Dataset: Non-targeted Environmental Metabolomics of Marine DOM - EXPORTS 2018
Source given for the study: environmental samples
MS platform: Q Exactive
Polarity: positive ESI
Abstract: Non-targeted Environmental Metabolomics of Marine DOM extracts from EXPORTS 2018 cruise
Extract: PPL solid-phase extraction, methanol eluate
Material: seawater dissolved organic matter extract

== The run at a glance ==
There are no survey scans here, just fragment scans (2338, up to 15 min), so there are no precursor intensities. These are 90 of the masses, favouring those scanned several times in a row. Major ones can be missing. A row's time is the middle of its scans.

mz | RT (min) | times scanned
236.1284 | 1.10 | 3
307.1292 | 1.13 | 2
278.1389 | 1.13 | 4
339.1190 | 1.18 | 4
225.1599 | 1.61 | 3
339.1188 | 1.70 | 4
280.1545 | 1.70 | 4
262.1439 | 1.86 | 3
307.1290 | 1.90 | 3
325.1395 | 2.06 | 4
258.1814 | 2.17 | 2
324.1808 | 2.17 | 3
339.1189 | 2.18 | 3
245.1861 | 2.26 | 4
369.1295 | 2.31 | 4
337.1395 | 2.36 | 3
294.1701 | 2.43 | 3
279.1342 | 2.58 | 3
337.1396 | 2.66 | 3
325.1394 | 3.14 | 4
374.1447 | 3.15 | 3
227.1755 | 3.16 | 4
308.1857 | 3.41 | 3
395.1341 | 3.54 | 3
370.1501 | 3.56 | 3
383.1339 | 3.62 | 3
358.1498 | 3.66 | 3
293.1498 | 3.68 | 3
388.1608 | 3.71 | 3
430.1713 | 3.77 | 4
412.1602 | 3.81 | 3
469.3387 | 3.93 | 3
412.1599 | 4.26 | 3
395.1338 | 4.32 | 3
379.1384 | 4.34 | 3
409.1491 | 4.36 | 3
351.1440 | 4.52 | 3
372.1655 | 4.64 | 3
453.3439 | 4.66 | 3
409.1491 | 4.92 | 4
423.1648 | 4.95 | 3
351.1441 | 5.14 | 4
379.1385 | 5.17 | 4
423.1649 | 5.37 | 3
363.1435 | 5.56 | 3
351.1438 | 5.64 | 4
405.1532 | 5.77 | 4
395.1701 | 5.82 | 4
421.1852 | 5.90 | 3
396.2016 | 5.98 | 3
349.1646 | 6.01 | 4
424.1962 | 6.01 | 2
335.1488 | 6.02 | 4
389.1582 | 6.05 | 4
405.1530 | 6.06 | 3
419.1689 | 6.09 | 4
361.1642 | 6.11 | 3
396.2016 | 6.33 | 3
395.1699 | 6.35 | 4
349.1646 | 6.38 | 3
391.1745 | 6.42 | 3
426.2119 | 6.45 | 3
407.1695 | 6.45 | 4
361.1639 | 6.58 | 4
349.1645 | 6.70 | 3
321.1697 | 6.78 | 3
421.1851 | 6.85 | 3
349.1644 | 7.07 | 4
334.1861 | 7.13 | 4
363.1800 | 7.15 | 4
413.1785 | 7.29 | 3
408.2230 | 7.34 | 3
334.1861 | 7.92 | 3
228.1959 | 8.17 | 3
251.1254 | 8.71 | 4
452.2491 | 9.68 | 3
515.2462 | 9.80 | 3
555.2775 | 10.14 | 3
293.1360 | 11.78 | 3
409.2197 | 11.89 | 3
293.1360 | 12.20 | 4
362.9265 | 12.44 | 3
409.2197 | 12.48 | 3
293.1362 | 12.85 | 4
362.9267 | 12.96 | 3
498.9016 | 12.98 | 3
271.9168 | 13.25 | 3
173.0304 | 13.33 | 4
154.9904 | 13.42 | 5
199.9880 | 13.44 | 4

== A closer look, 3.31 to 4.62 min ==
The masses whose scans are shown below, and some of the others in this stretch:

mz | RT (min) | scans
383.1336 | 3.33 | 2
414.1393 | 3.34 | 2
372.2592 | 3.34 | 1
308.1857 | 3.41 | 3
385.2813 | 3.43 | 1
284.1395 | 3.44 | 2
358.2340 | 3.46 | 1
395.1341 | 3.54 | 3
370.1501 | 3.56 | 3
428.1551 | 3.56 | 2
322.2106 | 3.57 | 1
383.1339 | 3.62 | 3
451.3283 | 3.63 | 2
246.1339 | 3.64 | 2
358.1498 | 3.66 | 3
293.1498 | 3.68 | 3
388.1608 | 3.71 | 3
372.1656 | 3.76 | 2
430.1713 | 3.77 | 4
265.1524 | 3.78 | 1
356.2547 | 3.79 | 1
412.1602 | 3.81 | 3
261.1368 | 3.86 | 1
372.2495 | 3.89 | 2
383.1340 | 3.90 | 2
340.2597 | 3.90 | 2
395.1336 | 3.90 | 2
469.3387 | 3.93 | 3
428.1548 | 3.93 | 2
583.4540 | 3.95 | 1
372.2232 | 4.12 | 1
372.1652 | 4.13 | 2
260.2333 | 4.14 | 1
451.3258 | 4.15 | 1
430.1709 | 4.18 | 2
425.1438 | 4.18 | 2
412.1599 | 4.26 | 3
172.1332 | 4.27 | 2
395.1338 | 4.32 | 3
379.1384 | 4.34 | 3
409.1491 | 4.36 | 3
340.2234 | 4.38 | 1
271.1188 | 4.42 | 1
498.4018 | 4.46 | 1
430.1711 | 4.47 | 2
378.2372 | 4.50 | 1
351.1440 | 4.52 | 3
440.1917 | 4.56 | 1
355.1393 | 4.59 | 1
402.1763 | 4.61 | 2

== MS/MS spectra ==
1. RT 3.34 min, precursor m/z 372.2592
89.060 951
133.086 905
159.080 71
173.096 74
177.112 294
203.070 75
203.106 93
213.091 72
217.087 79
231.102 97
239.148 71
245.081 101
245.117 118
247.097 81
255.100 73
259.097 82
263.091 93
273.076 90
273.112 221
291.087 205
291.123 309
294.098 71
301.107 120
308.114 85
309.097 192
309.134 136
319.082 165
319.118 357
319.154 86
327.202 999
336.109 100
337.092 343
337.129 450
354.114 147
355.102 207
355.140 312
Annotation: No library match. Formula: undetermined. Neutral losses: C2H7N to 327.202. Low-mass fragments fit 133.086 C6H13O3+, 89.060 C4H9O2+. Often a marker: 133.086 (polyethylene glycol unit), 89.060 (polyethylene glycol unit); isomers are possible.

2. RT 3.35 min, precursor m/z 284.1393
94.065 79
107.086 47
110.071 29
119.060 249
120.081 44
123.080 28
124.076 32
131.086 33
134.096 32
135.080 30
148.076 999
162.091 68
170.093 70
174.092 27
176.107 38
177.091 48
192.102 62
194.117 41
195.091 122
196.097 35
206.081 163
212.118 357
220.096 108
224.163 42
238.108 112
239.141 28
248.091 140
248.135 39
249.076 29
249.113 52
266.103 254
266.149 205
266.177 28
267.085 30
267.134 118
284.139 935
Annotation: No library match. Candidate ion formulas, none certain: C16H18N3O2+ 0.80. The first would be C16H17N3O2 as [M+H]+. If C16H18N3O2+: assigned ions: 212.118 C13H14N3+, 195.091 C13H11N2+, 192.102 C11H14NO2+, 177.091 C11H13O2+, 170.093 C7H12N3O2+, 162.091 C10H12NO+, 148.076 C9H10NO+, 120.081 C8H10N+, 119.060 C7H7N2+, 107.086 C8H11+, 94.065 C6H8N+.

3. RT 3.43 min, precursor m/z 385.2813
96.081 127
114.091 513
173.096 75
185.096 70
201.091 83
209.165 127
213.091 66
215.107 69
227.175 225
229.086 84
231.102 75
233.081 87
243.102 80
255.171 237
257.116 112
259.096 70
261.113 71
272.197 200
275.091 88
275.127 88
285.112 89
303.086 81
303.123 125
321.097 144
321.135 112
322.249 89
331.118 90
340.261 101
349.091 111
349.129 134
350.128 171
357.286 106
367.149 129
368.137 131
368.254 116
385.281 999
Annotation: Best ion formula, uncertain: C19H37N4O4+.

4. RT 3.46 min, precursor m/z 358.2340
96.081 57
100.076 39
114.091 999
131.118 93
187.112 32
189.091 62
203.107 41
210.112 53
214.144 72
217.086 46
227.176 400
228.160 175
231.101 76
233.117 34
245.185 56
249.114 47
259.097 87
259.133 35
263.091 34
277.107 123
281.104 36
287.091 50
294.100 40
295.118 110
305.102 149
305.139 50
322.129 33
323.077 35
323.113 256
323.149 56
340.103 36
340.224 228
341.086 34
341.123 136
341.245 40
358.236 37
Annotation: C17H32N3O5+; most likely C17H31N3O5 as [M+H]+. No structure assigned.
Peaks:
96.081 C6H10N+
114.091 C6H12NO+
131.118 C6H15N2O+
189.091 C12H13O2+
210.112 C11H16NO3+
214.144 C11H20NO3+
227.176 C12H23N2O2+
228.160 C12H22NO3+
245.185 C12H25N2O3+
340.224 C17H30N3O4+ (H2O lost)
358.236 precursor

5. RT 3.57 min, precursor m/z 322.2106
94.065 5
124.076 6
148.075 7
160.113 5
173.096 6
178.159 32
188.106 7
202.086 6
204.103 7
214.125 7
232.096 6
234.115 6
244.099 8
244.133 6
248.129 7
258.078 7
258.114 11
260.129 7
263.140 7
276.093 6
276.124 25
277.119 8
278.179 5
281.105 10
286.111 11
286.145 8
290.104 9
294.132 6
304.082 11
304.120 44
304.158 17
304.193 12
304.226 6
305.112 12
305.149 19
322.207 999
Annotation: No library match. Formula: undetermined. Low-mass fragments fit 124.076 C7H10NO+, 94.065 C6H8N+.

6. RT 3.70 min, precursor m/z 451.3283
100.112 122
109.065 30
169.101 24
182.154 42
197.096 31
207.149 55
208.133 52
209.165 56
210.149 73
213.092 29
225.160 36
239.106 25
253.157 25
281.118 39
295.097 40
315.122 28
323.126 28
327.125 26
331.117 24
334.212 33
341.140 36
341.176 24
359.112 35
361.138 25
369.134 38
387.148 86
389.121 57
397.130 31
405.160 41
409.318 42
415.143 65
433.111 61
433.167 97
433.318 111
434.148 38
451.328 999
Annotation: Best ion formula, uncertain: C24H43N4O4+.

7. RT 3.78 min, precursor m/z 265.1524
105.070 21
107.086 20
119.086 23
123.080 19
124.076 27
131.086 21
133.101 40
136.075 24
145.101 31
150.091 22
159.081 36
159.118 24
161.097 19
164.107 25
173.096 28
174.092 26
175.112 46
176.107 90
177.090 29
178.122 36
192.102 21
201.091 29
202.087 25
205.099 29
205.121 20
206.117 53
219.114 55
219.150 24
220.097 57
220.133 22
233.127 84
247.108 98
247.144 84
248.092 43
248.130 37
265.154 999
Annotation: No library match. Formula: undetermined. Neutral losses: CH4O to 233.127. Low-mass fragments fit 124.076 C7H10NO+, 107.086 C8H11+.

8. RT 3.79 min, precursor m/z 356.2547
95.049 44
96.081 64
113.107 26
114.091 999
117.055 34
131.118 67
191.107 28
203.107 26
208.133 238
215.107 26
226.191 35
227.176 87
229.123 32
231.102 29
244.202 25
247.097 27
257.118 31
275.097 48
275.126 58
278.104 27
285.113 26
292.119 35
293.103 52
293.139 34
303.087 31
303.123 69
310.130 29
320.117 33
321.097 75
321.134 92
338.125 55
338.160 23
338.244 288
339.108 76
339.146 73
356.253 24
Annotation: C18H34N3O4+; most likely C18H33N3O4 as [M+H]+. No structure assigned.
Peaks:
95.049 C6H7O+
96.081 C6H10N+
114.091 C6H12NO+
131.118 C6H15N2O+
208.133 C12H18NO2+
227.176 C12H23N2O2+
338.244 C18H32N3O3+ (H2O lost)
356.253 precursor
Possible structures for C18H33N3O4 [M+H]+ (probability):
CC(=O)CCCC(=O)NCCCCCC(=O)NCCCCCC(N)=O (in silico) (0.13)
none of these (0.87)

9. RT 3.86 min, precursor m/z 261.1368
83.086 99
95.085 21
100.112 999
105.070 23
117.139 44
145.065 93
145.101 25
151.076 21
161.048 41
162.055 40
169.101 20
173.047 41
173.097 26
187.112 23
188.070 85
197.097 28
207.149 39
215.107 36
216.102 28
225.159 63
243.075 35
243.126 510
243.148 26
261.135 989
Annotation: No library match. Formula: undetermined. Neutral losses: H2O to 243.126. Low-mass fragments fit 100.112 C6H14N+, 83.086 C6H11+.

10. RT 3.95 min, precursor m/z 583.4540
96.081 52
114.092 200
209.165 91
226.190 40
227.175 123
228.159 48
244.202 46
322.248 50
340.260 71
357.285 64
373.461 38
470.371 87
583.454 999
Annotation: Best ion formula, uncertain: C30H59N6O5+.
Peaks:
96.081 C6H10N+
114.092 C6H12NO+
209.165 C12H21N2O+
227.175 C12H23N2O2+
228.159 C12H22NO3+
244.202 C12H26N3O2+
322.248 C18H32N3O2+
340.260 C18H34N3O3+
357.285 C18H37N4O3+
470.371 C24H48N5O4+
583.454 precursor

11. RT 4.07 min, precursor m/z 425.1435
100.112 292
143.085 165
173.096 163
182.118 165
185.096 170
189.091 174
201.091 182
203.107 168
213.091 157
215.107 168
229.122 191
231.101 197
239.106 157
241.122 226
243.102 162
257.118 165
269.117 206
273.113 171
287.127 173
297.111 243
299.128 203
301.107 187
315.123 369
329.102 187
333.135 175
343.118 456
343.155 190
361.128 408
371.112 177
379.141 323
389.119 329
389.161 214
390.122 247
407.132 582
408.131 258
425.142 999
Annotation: Probably not a sample metabolite as such: calcium adduct ion, CaC14H29N2O10+.

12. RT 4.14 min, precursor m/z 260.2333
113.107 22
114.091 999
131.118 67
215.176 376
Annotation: C13H30N3O2+; most likely C13H26N2O2 as [M+NH4]+. No structure assigned.
Peaks:
114.091 C6H12NO+
131.118 C6H15N2O+
215.176 C11H23N2O2+ (C2H7N lost)

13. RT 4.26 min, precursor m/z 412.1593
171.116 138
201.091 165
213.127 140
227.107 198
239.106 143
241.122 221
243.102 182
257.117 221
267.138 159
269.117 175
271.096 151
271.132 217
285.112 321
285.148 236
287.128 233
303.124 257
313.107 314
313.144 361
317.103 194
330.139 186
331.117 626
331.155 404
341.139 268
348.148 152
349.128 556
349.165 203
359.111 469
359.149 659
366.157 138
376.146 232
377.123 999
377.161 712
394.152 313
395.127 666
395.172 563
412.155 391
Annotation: C19H26NO9+; most likely C19H22O9 as [M+NH4]+. No structure assigned.
Peaks:
171.116 C13H15+
201.091 C13H13O2+
213.127 C15H17O+
227.107 C15H15O2+
239.106 C16H15O2+
241.122 C16H17O2+
243.102 C15H15O3+
257.117 C16H17O3+
267.138 C18H19O2+
269.117 C17H17O3+
271.096 C16H15O4+
271.132 C17H19O3+
285.112 C17H17O4+
285.148 C18H21O3+
287.128 C17H19O4+
303.124 C17H19O5+
313.107 C18H17O5+
317.103 C17H17O6+
331.117 C18H19O6+
349.128 C18H21O7+ (CH5NO2 lost)
377.123 C19H21O8+ (H2O + NH3 lost)

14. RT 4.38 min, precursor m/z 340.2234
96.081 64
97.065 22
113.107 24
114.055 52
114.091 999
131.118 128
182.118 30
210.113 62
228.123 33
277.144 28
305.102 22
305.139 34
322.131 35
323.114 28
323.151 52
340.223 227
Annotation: Best ion formula, uncertain: C17H30N3O4+.
Peaks:
96.081 C6H10N+
114.055 C5H8NO2+
114.091 C6H12NO+
131.118 C6H15N2O+
210.113 C11H16NO3+
340.223 precursor

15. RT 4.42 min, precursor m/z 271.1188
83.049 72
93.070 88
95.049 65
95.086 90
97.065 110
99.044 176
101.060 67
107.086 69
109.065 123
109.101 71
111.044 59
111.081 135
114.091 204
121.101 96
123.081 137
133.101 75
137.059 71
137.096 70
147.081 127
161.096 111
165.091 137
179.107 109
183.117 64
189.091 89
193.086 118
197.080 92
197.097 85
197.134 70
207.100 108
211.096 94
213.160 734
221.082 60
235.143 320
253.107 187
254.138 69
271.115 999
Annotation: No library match. Formula: undetermined. Neutral losses: HCl to 235.143, C6H10O5 to 109.065, C6H8O6 to 95.086. Low-mass fragments fit 165.091 C10H13O2+, 137.096 C9H13O+, 133.101 C10H13+, 121.101 C9H13+, 114.091 C6H12NO+, 111.081 C7H11O+, 111.044 C6H7O2+, 109.101 C8H13+, 109.065 C7H9O+, 107.086 C8H11+, 101.060 C5H9O2+, 99.044 C5H7O2+, 97.065 C6H9O+, 95.086 C7H11+, 95.049 C6H7O+, 93.070 C7H9+, 83.049 C5H7O+.

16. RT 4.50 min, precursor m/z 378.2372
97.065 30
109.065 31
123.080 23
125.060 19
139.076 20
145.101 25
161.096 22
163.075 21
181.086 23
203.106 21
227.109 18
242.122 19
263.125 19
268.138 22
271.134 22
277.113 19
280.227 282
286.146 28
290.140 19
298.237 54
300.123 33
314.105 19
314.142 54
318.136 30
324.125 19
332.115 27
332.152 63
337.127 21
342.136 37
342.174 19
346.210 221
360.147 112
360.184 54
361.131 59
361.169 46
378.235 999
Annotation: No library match. Formula: undetermined. Neutral losses: CH4O to 346.210. Low-mass fragments fit 145.101 C11H13+, 125.060 C7H9O2+, 109.065 C7H9O+, 97.065 C6H9O+.

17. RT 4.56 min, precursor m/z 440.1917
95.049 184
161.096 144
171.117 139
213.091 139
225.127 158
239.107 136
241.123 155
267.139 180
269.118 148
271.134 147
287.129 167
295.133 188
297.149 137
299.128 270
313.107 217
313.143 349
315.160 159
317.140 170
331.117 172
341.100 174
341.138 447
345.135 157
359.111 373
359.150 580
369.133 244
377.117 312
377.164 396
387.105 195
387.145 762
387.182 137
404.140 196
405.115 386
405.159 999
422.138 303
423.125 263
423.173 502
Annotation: C21H30NO9+; most likely C21H26O9 as [M+NH4]+. No structure assigned.
Peaks:
95.049 C6H7O+
161.096 C11H13O+
171.117 C13H15+
213.091 C14H13O2+
225.127 C16H17O+
239.107 C16H15O2+
241.123 C16H17O2+
267.139 C18H19O2+
271.134 C17H19O3+
295.133 C19H19O3+
297.149 C19H21O3+
299.128 C18H19O4+
313.107 C18H17O5+
313.143 C19H21O4+
315.160 C19H23O4+
317.140 C18H21O5+
331.117 C18H19O6+
341.138 C20H21O5+
345.135 C19H21O6+
359.150 C20H23O6+
369.133 C21H21O6+
387.145 C21H23O7+ (2 H2O + NH3 lost)

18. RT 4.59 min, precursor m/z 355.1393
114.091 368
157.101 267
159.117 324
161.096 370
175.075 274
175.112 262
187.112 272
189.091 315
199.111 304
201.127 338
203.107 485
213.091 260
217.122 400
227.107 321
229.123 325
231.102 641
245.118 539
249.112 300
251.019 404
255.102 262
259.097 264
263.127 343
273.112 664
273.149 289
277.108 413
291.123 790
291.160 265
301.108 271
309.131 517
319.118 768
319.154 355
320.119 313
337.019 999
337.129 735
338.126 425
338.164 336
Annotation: C17H23O8+; most likely C17H22O8 as [M+H]+. No structure assigned.
Peaks:
157.101 C12H13+
159.117 C12H15+
161.096 C11H13O+
175.075 C11H11O2+
175.112 C12H15O+
187.112 C13H15O+
189.091 C12H13O2+
199.111 C14H15O+
201.127 C14H17O+
203.107 C13H15O2+
213.091 C14H13O2+
217.122 C14H17O2+
227.107 C15H15O2+
229.123 C15H17O2+
231.102 C14H15O3+
245.118 C15H17O3+
249.112 C14H17O4+
255.102 C16H15O3+
259.097 C15H15O4+
263.127 C15H19O4+ (C2H4O4 lost)
273.112 C16H17O4+
277.108 C15H17O5+ (C2H6O3 lost)
291.123 C16H19O5+ (CH2O2 + H2O lost)
301.108 C17H17O5+ (3 H2O lost)
319.118 C17H19O6+ (2 H2O lost)
337.129 C17H21O7+ (H2O lost)

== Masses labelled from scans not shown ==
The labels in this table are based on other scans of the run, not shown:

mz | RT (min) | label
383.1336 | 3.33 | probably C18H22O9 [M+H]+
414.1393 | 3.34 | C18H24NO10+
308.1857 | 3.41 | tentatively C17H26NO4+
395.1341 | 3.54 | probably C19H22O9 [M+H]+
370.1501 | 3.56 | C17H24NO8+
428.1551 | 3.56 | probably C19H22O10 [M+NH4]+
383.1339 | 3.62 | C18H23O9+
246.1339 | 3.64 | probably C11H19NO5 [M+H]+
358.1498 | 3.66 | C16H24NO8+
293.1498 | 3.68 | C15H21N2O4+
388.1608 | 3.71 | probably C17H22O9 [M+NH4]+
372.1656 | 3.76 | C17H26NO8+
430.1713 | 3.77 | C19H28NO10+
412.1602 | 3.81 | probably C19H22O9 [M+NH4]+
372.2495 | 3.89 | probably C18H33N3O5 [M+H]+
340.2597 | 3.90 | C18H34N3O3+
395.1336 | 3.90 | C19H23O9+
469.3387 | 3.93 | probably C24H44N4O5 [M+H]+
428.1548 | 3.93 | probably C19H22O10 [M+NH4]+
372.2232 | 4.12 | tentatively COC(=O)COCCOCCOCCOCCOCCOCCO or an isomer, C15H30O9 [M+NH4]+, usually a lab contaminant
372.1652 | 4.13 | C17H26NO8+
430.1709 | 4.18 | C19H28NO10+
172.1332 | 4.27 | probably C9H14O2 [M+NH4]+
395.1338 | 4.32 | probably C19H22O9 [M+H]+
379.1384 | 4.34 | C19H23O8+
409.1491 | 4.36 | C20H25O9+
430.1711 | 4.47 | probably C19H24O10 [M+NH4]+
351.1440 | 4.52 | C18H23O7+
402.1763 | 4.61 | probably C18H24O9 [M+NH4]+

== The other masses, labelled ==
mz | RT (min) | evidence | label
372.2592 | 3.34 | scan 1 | unknown
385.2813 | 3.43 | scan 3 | tentatively C19H37N4O4+
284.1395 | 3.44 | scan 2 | unknown
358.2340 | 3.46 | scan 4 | probably C17H31N3O5 [M+H]+
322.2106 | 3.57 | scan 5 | unknown
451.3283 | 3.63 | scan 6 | tentatively C24H43N4O4+
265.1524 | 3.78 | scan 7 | unknown
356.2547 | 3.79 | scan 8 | probably C18H33N3O4 [M+H]+
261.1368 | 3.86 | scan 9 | unknown
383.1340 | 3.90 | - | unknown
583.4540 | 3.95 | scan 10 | tentatively C30H59N6O5+
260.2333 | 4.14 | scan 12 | probably C13H26N2O2 [M+NH4]+
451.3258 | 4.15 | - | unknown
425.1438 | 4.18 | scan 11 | probably a calcium adduct ion
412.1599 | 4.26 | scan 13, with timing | probably [M+NH4]+ of the molecule that gives 395.1338 (C19H22O9)
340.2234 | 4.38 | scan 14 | tentatively C17H30N3O4+
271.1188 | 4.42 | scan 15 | unknown
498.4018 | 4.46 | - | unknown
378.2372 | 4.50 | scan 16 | unknown
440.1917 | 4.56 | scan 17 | probably C21H26O9 [M+NH4]+
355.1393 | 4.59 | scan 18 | probably C17H22O8 [M+H]+

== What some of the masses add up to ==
- At 4.32 min, 2 masses probably come from one molecule, C19H22O9: 395.1338 [M+H]+ and 412.1599 [M+NH4]+.